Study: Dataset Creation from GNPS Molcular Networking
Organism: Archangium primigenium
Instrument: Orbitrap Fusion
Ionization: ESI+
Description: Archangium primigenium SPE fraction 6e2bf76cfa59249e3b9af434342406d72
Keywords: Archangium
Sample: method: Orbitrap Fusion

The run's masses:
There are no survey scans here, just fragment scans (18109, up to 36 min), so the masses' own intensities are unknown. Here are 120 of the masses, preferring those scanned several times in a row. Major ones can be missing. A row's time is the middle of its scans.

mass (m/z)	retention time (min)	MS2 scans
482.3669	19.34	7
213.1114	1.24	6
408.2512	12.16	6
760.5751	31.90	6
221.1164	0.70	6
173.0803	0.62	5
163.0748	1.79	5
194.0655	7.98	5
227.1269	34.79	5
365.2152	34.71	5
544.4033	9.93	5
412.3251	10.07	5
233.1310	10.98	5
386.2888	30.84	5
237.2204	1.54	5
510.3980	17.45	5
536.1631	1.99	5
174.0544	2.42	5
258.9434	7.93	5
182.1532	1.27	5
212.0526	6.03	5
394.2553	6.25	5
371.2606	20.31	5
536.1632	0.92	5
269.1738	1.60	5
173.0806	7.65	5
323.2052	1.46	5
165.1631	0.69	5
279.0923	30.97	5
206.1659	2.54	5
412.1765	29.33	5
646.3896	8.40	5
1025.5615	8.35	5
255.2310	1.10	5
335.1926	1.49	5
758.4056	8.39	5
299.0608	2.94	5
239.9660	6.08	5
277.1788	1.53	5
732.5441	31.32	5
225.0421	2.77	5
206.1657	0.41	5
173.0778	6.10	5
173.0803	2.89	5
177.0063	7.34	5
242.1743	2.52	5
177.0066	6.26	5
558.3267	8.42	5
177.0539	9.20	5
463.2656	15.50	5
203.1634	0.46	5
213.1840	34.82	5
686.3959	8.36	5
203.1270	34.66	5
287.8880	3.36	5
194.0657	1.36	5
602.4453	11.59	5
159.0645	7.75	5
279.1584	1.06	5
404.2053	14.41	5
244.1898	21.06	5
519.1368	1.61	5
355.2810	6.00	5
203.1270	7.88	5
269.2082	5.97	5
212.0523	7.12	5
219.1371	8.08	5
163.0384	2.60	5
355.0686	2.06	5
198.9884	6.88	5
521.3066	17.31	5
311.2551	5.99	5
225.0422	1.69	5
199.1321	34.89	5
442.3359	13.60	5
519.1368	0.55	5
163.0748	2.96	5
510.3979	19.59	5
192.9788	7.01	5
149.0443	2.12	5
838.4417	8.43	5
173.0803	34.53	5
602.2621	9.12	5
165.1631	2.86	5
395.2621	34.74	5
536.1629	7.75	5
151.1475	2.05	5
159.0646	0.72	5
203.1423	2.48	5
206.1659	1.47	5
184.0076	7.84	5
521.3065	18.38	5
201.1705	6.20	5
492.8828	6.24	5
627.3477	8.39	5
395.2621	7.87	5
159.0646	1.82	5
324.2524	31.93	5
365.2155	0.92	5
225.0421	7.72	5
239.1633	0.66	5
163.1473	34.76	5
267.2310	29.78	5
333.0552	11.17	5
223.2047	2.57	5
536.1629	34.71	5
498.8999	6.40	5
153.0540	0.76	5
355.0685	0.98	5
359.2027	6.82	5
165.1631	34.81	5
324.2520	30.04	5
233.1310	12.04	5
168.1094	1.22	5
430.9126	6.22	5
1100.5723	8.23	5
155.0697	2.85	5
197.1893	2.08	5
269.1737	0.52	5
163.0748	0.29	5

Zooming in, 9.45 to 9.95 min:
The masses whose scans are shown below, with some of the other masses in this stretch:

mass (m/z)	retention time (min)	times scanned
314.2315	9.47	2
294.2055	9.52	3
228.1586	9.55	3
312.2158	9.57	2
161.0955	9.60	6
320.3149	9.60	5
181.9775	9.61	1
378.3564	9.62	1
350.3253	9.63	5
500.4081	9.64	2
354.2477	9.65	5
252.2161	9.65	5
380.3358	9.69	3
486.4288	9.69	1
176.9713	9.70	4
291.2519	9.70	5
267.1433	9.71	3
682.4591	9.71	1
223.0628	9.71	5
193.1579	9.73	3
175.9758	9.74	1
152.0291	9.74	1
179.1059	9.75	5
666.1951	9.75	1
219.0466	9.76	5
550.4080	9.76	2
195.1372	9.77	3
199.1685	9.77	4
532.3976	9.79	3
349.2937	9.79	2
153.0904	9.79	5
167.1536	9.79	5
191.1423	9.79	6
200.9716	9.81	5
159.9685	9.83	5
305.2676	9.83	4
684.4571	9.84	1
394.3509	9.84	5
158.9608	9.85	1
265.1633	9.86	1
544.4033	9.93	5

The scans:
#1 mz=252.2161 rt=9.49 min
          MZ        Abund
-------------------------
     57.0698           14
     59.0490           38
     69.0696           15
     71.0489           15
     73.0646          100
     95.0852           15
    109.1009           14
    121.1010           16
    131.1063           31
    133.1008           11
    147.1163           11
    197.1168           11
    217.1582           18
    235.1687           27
C12H30NO4+; most likely C12H26O4 as [M+NH4]+. No structure assigned. Likely class: Organooxygen compounds.
Assigned peaks:
- m/z 57.0698 C4H9+
- m/z 59.0490 C3H7O+
- m/z 69.0696 C5H9+
- m/z 71.0489 C4H7O+
- m/z 73.0646 C4H9O+
- m/z 95.0852 C7H11+
- m/z 109.1009 C8H13+
- m/z 121.1010 C9H13+
- m/z 131.1063 C7H15O2+

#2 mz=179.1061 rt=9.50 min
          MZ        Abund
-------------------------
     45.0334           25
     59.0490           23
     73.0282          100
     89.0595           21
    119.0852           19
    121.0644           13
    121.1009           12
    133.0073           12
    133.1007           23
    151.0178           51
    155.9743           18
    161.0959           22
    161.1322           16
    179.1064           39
C11H15O2+; most likely C11H14O2 as [M+H]+. No structure assigned.
Assigned peaks:
- m/z 45.0334 C2H5O+
- m/z 59.0490 C3H7O+
- m/z 73.0282 C3H5O2+
- m/z 119.0852 C9H11+
- m/z 121.0644 C8H9O+
- m/z 121.1009 C9H13+
- m/z 161.0959 C11H13O+
- m/z 179.1064 C11H15O2+ precursor

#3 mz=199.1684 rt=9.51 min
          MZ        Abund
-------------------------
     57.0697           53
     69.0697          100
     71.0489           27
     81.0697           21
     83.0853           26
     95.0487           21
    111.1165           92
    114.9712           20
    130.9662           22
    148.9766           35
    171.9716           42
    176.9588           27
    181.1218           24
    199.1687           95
The ion is C12H23O2+.
Assigned peaks:
- m/z 57.0697 C4H9+
- m/z 69.0697 C5H9+
- m/z 71.0489 C4H7O+
- m/z 81.0697 C6H9+
- m/z 83.0853 C6H11+
- m/z 95.0487 C6H7O+
- m/z 111.1165 C8H15+
- m/z 199.1687 C12H23O2+ precursor

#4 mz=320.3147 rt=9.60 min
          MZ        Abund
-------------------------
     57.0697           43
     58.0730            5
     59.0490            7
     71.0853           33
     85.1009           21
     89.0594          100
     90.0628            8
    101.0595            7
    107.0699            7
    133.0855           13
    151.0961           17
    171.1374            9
Ion formula probably C18H42NO3+.
Possible structures for C18H38O3 [M+NH4]+ (probability):
- 2-(2-tetradecoxyethoxy)ethanol, CCCCCCCCCCCCCCOCCOCCO: 23%
- other: 77%
Assigned peaks:
- m/z 57.0697 C4H9+
- m/z 59.0490 C3H7O+
- m/z 71.0853 C5H11+
- m/z 85.1009 C6H13+
- m/z 101.0595 C5H9O2+
- m/z 107.0699 C4H11O3+
- m/z 171.1374 C10H19O2+

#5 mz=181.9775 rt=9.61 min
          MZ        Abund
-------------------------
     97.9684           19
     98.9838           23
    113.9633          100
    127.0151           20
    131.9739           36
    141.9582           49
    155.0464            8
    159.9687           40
Likely inorganic or metal-containing ion.

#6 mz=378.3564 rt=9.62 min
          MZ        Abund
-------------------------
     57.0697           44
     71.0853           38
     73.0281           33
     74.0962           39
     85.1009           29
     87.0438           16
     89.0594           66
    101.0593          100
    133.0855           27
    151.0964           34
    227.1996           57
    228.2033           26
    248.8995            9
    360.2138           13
Ion formula probably C21H48NO4+.
Assigned peaks:
- m/z 57.0697 C4H9+
- m/z 71.0853 C5H11+
- m/z 73.0281 C3H5O2+
- m/z 85.1009 C6H13+
- m/z 87.0438 C4H7O2+
- m/z 101.0593 C5H9O2+
- m/z 151.0964 C6H15O4+

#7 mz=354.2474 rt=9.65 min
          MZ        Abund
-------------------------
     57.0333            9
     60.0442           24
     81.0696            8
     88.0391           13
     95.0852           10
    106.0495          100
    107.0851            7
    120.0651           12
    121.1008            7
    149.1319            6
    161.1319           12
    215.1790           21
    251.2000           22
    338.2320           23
Ion formula probably C16H36NO7+. A better scan would help confirm this.
Assigned peaks:
- m/z 57.0333 C3H5O+
- m/z 81.0696 C6H9+
- m/z 95.0852 C7H11+
- m/z 107.0851 C8H11+
- m/z 121.1008 C9H13+
- m/z 149.1319 C11H17+
- m/z 161.1319 C12H17+

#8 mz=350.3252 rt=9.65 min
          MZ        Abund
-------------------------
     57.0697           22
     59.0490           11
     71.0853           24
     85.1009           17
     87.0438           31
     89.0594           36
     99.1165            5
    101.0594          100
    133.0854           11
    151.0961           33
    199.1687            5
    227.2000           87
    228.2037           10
C19H44NO4+; most likely C19H40O4 as [M+NH4]+. No structure assigned. Likely class: Organooxygen compounds.
Possible structures for C19H40O4 [M+NH4]+ (probability):
- 2-[2-(2-tridecoxyethoxy)ethoxy]ethanol, CCCCCCCCCCCCCOCCOCCOCCO: 45%
- 2-[2-[2-(11-methyldodecoxy)ethoxy]ethoxy]ethanol, CC(C)CCCCCCCCCCOCCOCCOCCO: 5%
- other: 50%
Assigned peaks:
- m/z 57.0697 C4H9+
- m/z 59.0490 C3H7O+
- m/z 71.0853 C5H11+
- m/z 85.1009 C6H13+
- m/z 87.0438 C4H7O2+
- m/z 99.1165 C7H15+
- m/z 101.0594 C5H9O2+
- m/z 151.0961 C6H15O4+

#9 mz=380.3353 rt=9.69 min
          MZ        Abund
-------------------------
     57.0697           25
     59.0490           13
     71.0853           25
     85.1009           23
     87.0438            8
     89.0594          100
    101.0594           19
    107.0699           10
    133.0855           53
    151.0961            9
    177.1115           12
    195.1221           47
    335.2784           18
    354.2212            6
[M+NH4]+ of C20H42O5; probably 3,6,9,12-Tetraoxatetracosan-1-ol, CCCCCCCCCCCCOCCOCCOCCOCCO or a near isomer. Likely class: Organooxygen compounds.
Assigned peaks:
- m/z 57.0697 C4H9+
- m/z 59.0490 C3H7O+
- m/z 71.0853 C5H11+
- m/z 85.1009 C6H13+
- m/z 87.0438 C4H7O2+
- m/z 101.0594 C5H9O2+
- m/z 107.0699 C4H11O3+
- m/z 151.0961 C6H15O4+
- m/z 195.1221 C8H19O5+
- m/z 335.2784 C18H39O5+

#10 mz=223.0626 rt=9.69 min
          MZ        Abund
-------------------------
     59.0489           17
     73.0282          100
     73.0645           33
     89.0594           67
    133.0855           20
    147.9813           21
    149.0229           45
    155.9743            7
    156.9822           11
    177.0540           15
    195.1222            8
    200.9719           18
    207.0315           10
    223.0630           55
By mass alone: 89.0594 C4H9O2+, 73.0645 C4H9O+, 73.0282 C3H5O2+, 59.0489 C3H7O+. No confident formula. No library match.

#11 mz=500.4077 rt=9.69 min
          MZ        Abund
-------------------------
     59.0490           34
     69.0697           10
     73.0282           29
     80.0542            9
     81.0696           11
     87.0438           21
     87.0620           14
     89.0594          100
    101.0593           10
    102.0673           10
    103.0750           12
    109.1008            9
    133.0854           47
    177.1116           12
C32H54NO3+; most likely C32H50O3 as [M+NH4]+. No structure assigned.
Assigned peaks:
- m/z 59.0490 C3H7O+
- m/z 69.0697 C5H9+
- m/z 73.0282 C3H5O2+
- m/z 81.0696 C6H9+
- m/z 87.0438 C4H7O2+
- m/z 101.0593 C5H9O2+
- m/z 103.0750 C5H11O2+
- m/z 109.1008 C8H13+

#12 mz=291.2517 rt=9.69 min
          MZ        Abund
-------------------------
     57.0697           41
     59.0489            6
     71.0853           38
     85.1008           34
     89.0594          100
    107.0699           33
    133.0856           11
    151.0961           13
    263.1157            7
[M+H]+ of C16H34O4; a weak lead is 2-[2-(2-decoxyethoxy)ethoxy]ethanol, CCCCCCCCCCOCCOCCOCCO or something close to it. Likely class: Organooxygen compounds.
Assigned peaks:
- m/z 57.0697 C4H9+
- m/z 59.0489 C3H7O+
- m/z 71.0853 C5H11+
- m/z 85.1008 C6H13+
- m/z 107.0699 C4H11O3+
- m/z 151.0961 C6H15O4+

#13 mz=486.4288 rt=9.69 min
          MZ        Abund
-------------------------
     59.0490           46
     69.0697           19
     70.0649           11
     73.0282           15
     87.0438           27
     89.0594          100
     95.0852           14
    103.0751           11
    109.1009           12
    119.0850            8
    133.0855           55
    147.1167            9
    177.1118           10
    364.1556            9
By mass alone: 147.1167 C11H15+, 119.0850 C9H11+, 109.1009 C8H13+, 103.0751 C5H11O2+, 95.0852 C7H11+, 89.0594 C4H9O2+, 87.0438 C4H7O2+, 73.0282 C3H5O2+, 70.0649 C4H8N+, 69.0697 C5H9+, 59.0490 C3H7O+. No confident formula. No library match.

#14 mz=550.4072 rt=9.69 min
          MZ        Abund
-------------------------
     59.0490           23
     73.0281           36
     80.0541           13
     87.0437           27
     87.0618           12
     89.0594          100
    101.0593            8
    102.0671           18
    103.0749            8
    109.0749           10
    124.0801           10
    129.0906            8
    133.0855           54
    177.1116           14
By mass alone: 129.0906 C7H13O2+, 103.0749 C5H11O2+, 101.0593 C5H9O2+, 89.0594 C4H9O2+, 87.0437 C4H7O2+, 73.0281 C3H5O2+, 59.0490 C3H7O+. No confident formula. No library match.

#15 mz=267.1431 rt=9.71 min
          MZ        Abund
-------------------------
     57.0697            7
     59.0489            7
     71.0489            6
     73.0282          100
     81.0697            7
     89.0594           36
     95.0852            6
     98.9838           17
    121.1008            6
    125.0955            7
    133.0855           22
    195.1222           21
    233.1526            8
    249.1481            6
C11H23O7+; most likely C11H22O7 as [M+H]+. No structure assigned.
Assigned peaks:
- m/z 57.0697 C4H9+
- m/z 59.0489 C3H7O+
- m/z 71.0489 C4H7O+
- m/z 73.0282 C3H5O2+
- m/z 81.0697 C6H9+
- m/z 89.0594 C4H9O2+
- m/z 95.0852 C7H11+
- m/z 121.1008 C9H13+
- m/z 125.0955 C8H13O+
- m/z 195.1222 C8H19O5+

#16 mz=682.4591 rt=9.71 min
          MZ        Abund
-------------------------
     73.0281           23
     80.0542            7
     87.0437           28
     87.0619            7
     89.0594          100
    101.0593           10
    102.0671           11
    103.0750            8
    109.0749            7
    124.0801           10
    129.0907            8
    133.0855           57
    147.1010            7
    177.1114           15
By mass alone: 147.1010 C7H15O3+, 129.0907 C7H13O2+, 103.0750 C5H11O2+, 101.0593 C5H9O2+, 89.0594 C4H9O2+, 87.0437 C4H7O2+, 73.0281 C3H5O2+. No confident formula. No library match.

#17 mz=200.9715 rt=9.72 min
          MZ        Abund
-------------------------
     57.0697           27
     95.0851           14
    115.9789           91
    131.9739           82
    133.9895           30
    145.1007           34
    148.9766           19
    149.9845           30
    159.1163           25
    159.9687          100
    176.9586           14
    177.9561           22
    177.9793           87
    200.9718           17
Likely inorganic or metal-containing ion.

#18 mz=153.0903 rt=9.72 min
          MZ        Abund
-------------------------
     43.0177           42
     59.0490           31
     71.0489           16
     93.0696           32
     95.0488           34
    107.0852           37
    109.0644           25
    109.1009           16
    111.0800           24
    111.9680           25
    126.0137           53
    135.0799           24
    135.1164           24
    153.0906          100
C9H13O2+; most likely C9H12O2 as [M+H]+. No structure assigned.
Assigned peaks:
- m/z 43.0177 C2H3O+
- m/z 59.0490 C3H7O+
- m/z 71.0489 C4H7O+
- m/z 93.0696 C7H9+
- m/z 95.0488 C6H7O+
- m/z 107.0852 C8H11+
- m/z 109.0644 C7H9O+
- m/z 109.1009 C8H13+
- m/z 111.0800 C7H11O+
- m/z 135.0799 C9H11O+
- m/z 153.0906 C9H13O2+ precursor

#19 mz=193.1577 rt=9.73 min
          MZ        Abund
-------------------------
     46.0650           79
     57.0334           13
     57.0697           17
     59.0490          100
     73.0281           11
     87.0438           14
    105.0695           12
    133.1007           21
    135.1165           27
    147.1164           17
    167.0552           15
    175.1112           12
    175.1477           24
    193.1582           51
C13H21O+; most likely C13H20O as [M+H]+. No structure assigned.
Assigned peaks:
- m/z 57.0334 C3H5O+
- m/z 57.0697 C4H9+
- m/z 59.0490 C3H7O+
- m/z 105.0695 C8H9+
- m/z 135.1165 C10H15+
- m/z 147.1164 C11H15+
- m/z 175.1477 C13H19+
- m/z 193.1582 C13H21O+ precursor

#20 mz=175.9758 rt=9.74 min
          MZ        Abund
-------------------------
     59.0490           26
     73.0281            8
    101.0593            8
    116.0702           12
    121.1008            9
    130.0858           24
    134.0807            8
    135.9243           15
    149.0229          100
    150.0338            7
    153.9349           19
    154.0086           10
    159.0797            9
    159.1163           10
No confident formula. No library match.

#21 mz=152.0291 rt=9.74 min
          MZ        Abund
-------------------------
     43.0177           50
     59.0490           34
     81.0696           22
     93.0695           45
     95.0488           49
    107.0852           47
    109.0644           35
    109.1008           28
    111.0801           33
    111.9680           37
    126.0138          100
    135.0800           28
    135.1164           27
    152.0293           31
No confident formula. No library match.

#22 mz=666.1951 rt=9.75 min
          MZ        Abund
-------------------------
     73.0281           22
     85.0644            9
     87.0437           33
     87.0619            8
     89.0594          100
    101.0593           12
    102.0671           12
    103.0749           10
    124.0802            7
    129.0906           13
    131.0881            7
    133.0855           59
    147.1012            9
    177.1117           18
By mass alone: 147.1012 C7H15O3+, 129.0906 C7H13O2+, 103.0749 C5H11O2+, 101.0593 C5H9O2+, 89.0594 C4H9O2+, 87.0437 C4H7O2+, 85.0644 C5H9O+, 73.0281 C3H5O2+. Candidate ion formulas, none certain: C37H32NO11+ 0.49. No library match.

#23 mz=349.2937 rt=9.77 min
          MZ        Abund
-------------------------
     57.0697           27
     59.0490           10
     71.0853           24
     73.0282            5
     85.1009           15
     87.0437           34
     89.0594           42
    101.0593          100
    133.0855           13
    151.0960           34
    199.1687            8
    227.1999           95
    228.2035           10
[M+H]+ of C19H40O5; a weak lead is 2-[2-[2-(2-undecoxyethoxy)ethoxy]ethoxy]ethanol, CCCCCCCCCCCOCCOCCOCCOCCO or something close to it. Likely class: Organooxygen compounds.
Possible structures for C19H40O5 [M+H]+ (probability):
- 2-[2-[2-(2-undecoxyethoxy)ethoxy]ethoxy]ethanol, CCCCCCCCCCCOCCOCCOCCOCCO: 40%
- 2-[2-[2-[2-(3-methyldecoxy)ethoxy]ethoxy]ethoxy]ethanol, CCCCCCCC(C)CCOCCOCCOCCOCCO: 4%
- 2-[2-[2-[2-(2-methyldecoxy)ethoxy]ethoxy]ethoxy]ethanol, CCCCCCCCC(C)COCCOCCOCCOCCO: 4%
- other: 52%
Assigned peaks:
- m/z 57.0697 C4H9+
- m/z 59.0490 C3H7O+
- m/z 71.0853 C5H11+
- m/z 73.0282 C3H5O2+
- m/z 85.1009 C6H13+
- m/z 87.0437 C4H7O2+
- m/z 101.0593 C5H9O2+
- m/z 151.0960 C6H15O4+

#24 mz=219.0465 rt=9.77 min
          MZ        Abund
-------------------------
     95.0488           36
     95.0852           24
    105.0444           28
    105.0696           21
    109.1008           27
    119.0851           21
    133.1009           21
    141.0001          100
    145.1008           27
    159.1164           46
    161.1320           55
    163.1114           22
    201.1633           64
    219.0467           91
Diphenylsulfone, O=S(=O)(c1ccccc1)c1ccccc1; C12H10O2S, [M+H]+. No standard was run.

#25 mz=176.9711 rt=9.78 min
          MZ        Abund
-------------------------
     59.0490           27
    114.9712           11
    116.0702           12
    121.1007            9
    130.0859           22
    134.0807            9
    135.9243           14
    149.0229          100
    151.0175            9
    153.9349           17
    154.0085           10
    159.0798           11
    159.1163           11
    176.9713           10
No confident formula. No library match.

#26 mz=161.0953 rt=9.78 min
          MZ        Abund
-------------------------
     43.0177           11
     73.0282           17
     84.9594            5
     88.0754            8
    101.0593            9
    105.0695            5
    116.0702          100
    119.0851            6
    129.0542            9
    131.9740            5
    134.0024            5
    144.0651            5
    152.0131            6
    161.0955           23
The ion is C11H13O+. Another ion of the same compound would help confirm this. Much of the strong signal is not assigned to this ion.

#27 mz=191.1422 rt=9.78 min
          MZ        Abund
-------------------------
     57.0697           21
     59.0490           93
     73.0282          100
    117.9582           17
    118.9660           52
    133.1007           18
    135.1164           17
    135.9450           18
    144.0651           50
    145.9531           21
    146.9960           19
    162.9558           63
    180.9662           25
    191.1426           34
Ion formula probably C13H19O+. Much of the strong signal is not assigned to this ion.

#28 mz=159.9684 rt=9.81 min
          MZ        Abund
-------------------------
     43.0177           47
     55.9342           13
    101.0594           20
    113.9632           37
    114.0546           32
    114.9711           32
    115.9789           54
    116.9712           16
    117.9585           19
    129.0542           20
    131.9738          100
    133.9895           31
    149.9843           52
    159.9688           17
Likely iron adduct ion: FeC3H6NO3+.

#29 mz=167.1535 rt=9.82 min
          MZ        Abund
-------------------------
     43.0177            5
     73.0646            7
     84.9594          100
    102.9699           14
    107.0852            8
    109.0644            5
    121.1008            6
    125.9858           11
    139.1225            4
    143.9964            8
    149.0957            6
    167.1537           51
Ion formula probably C10H19N2+. This spectrum alone may not be enough to confirm it. Much of the strong signal is not assigned to this ion.

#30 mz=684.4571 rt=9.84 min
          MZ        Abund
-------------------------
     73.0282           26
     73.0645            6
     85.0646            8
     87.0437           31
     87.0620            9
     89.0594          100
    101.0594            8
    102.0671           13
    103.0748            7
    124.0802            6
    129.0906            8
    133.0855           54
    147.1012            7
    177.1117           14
Candidate ion formulas, none certain: C37H67NO8P+ 0.66. Top candidate: [M+H]+ of C37H66NO8P. If C37H67NO8P+: fragment formulas: 147.1012 C7H15O3+, 129.0906 C7H13O2+, 103.0748 C5H11O2+, 101.0594 C5H9O2+, 87.0437 C4H7O2+, 85.0646 C5H9O+, 73.0645 C4H9O+, 73.0282 C3H5O2+. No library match.

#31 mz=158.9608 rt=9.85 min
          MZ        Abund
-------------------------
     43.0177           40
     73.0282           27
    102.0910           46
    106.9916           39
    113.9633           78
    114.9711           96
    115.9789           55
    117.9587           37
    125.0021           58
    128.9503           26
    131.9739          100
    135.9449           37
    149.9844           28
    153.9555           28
Likely iron adduct ion: FeC3H5NO3+.

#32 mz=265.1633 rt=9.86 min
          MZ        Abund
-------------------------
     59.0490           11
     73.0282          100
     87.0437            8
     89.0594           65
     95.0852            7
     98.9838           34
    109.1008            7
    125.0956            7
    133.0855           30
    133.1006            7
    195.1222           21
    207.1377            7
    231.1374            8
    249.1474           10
C12H25O6+; most likely C12H24O6 as [M+H]+. No structure assigned.
Assigned peaks:
- m/z 59.0490 C3H7O+
- m/z 73.0282 C3H5O2+
- m/z 87.0437 C4H7O2+
- m/z 89.0594 C4H9O2+
- m/z 95.0852 C7H11+
- m/z 109.1008 C8H13+
- m/z 125.0956 C8H13O+
- m/z 195.1222 C8H19O5+

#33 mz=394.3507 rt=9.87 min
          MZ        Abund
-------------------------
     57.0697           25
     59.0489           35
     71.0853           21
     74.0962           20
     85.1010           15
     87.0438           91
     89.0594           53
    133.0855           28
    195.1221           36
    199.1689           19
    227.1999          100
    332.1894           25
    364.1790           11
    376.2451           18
Ion formula probably C21H48NO5+.
Assigned peaks:
- m/z 57.0697 C4H9+
- m/z 59.0489 C3H7O+
- m/z 71.0853 C5H11+
- m/z 85.1010 C6H13+
- m/z 87.0438 C4H7O2+
- m/z 195.1221 C8H19O5+
- m/z 199.1689 C12H23O2+

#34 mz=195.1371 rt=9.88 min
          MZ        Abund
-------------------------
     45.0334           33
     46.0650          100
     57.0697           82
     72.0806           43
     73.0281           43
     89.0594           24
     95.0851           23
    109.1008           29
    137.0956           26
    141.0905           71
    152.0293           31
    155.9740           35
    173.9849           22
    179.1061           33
By mass alone: 141.0905 C8H13O2+, 137.0956 C9H13O+, 109.1008 C8H13+, 95.0851 C7H11+, 89.0594 C4H9O2+, 73.0281 C3H5O2+, 72.0806 C4H10N+, 57.0697 C4H9+, 46.0650 C2H8N+, 45.0334 C2H5O+. No confident formula. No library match.

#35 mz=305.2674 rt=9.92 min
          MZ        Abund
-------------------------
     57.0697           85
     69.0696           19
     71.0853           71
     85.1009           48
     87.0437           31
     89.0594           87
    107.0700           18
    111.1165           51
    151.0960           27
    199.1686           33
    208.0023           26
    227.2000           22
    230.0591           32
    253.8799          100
C17H37O4+; most likely C17H36O4 as [M+H]+. No structure assigned. Likely class: Organooxygen compounds.
Possible structures for C17H36O4 [M+H]+ (probability):
- 2-[2-(2-undecoxyethoxy)ethoxy]ethanol, CCCCCCCCCCCOCCOCCOCCO: 16%
- other: 84%
Assigned peaks:
- m/z 57.0697 C4H9+
- m/z 69.0696 C5H9+
- m/z 71.0853 C5H11+
- m/z 85.1009 C6H13+
- m/z 87.0437 C4H7O2+
- m/z 107.0700 C4H11O3+
- m/z 111.1165 C8H15+
- m/z 151.0960 C6H15O4+
- m/z 227.2000 C14H27O2+

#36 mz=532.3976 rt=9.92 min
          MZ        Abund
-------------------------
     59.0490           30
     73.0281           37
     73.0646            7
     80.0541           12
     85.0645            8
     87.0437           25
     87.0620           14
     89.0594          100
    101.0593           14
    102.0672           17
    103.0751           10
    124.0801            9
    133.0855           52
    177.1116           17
By mass alone: 103.0751 C5H11O2+, 101.0593 C5H9O2+, 89.0594 C4H9O2+, 87.0437 C4H7O2+, 85.0645 C5H9O+, 73.0646 C4H9O+, 73.0281 C3H5O2+, 59.0490 C3H7O+. No confident formula. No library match.

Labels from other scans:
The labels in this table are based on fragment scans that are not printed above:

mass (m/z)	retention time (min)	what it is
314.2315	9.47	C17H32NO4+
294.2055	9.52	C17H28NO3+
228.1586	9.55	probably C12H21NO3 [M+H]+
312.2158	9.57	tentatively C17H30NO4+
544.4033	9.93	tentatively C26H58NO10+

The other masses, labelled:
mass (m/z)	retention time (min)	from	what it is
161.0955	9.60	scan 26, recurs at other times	probably C11H13O+ (the spectrum may be mixed) (perhaps background, or a peak's tail)
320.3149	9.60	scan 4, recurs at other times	tentatively C18H42NO3+ (perhaps background, or a peak's tail)
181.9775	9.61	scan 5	probably an inorganic or metal-containing ion
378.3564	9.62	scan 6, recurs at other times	tentatively C21H48NO4+ (perhaps background, or a peak's tail)
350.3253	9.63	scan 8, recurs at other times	probably C19H40O4 [M+NH4]+ (perhaps background, or a peak's tail)
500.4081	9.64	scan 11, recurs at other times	probably C32H50O3 [M+NH4]+ (perhaps background, or a peak's tail)
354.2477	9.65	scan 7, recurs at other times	tentatively C16H36NO7+ (perhaps background, or a peak's tail)
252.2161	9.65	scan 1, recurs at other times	probably C12H26O4 [M+NH4]+ (perhaps background, or a peak's tail)
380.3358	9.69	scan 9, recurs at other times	likely 3,6,9,12-Tetraoxatetracosan-1-ol or an isomer, C20H42O5 [M+NH4]+, usually a lab contaminant (perhaps background, or a peak's tail)
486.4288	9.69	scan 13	not assigned
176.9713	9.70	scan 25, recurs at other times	not assigned (perhaps background, or a peak's tail)
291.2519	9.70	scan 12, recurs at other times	tentatively 2-[2-(2-decoxyethoxy)ethoxy]ethanol or an isomer, C16H34O4 [M+H]+, usually a lab contaminant (perhaps background, or a peak's tail)
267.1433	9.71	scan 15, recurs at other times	probably C11H22O7 [M+H]+ (perhaps background, or a peak's tail)
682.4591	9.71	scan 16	not assigned
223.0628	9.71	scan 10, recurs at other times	not assigned (perhaps background, or a peak's tail)
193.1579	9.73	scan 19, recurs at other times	probably C13H20O [M+H]+ (perhaps background, or a peak's tail)
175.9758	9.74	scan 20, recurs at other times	not assigned (perhaps background, or a peak's tail)
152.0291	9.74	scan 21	not assigned
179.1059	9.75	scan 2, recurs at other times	probably C11H14O2 [M+H]+ (perhaps background, or a peak's tail)
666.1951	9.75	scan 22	not assigned
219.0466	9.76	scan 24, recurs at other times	likely Diphenylsulfone, C12H10O2S [M+H]+, usually a lab contaminant (perhaps background, or a peak's tail)
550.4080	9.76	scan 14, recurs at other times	not assigned (perhaps background, or a peak's tail)
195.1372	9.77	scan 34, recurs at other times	not assigned (perhaps background, or a peak's tail)
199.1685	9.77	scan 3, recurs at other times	C12H23O2+ (perhaps background, or a peak's tail)
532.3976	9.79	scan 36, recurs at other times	not assigned (perhaps background, or a peak's tail)
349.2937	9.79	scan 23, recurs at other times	tentatively 2-[2-[2-(2-undecoxyethoxy)ethoxy]ethoxy]ethanol or an isomer, C19H40O5 [M+H]+, usually a lab contaminant (perhaps background, or a peak's tail)
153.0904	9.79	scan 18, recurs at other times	probably C9H12O2 [M+H]+ (perhaps background, or a peak's tail)
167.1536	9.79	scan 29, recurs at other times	tentatively C10H19N2+ (the spectrum may be mixed) (perhaps background, or a peak's tail)
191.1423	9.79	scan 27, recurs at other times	tentatively C13H19O+ (the spectrum may be mixed) (perhaps background, or a peak's tail)
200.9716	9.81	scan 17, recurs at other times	probably an inorganic or metal-containing ion (perhaps background, or a peak's tail)
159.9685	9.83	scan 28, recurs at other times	probably an iron adduct ion (perhaps background, or a peak's tail)
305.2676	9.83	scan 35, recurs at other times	probably C17H36O4 [M+H]+ (perhaps background, or a peak's tail)
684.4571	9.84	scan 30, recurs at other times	not assigned (perhaps background, or a peak's tail)
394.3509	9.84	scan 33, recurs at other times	tentatively C21H48NO5+ (perhaps background, or a peak's tail)
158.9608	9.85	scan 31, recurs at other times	probably an iron adduct ion (perhaps background, or a peak's tail)
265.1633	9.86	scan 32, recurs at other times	probably C12H24O6 [M+H]+ (perhaps background, or a peak's tail)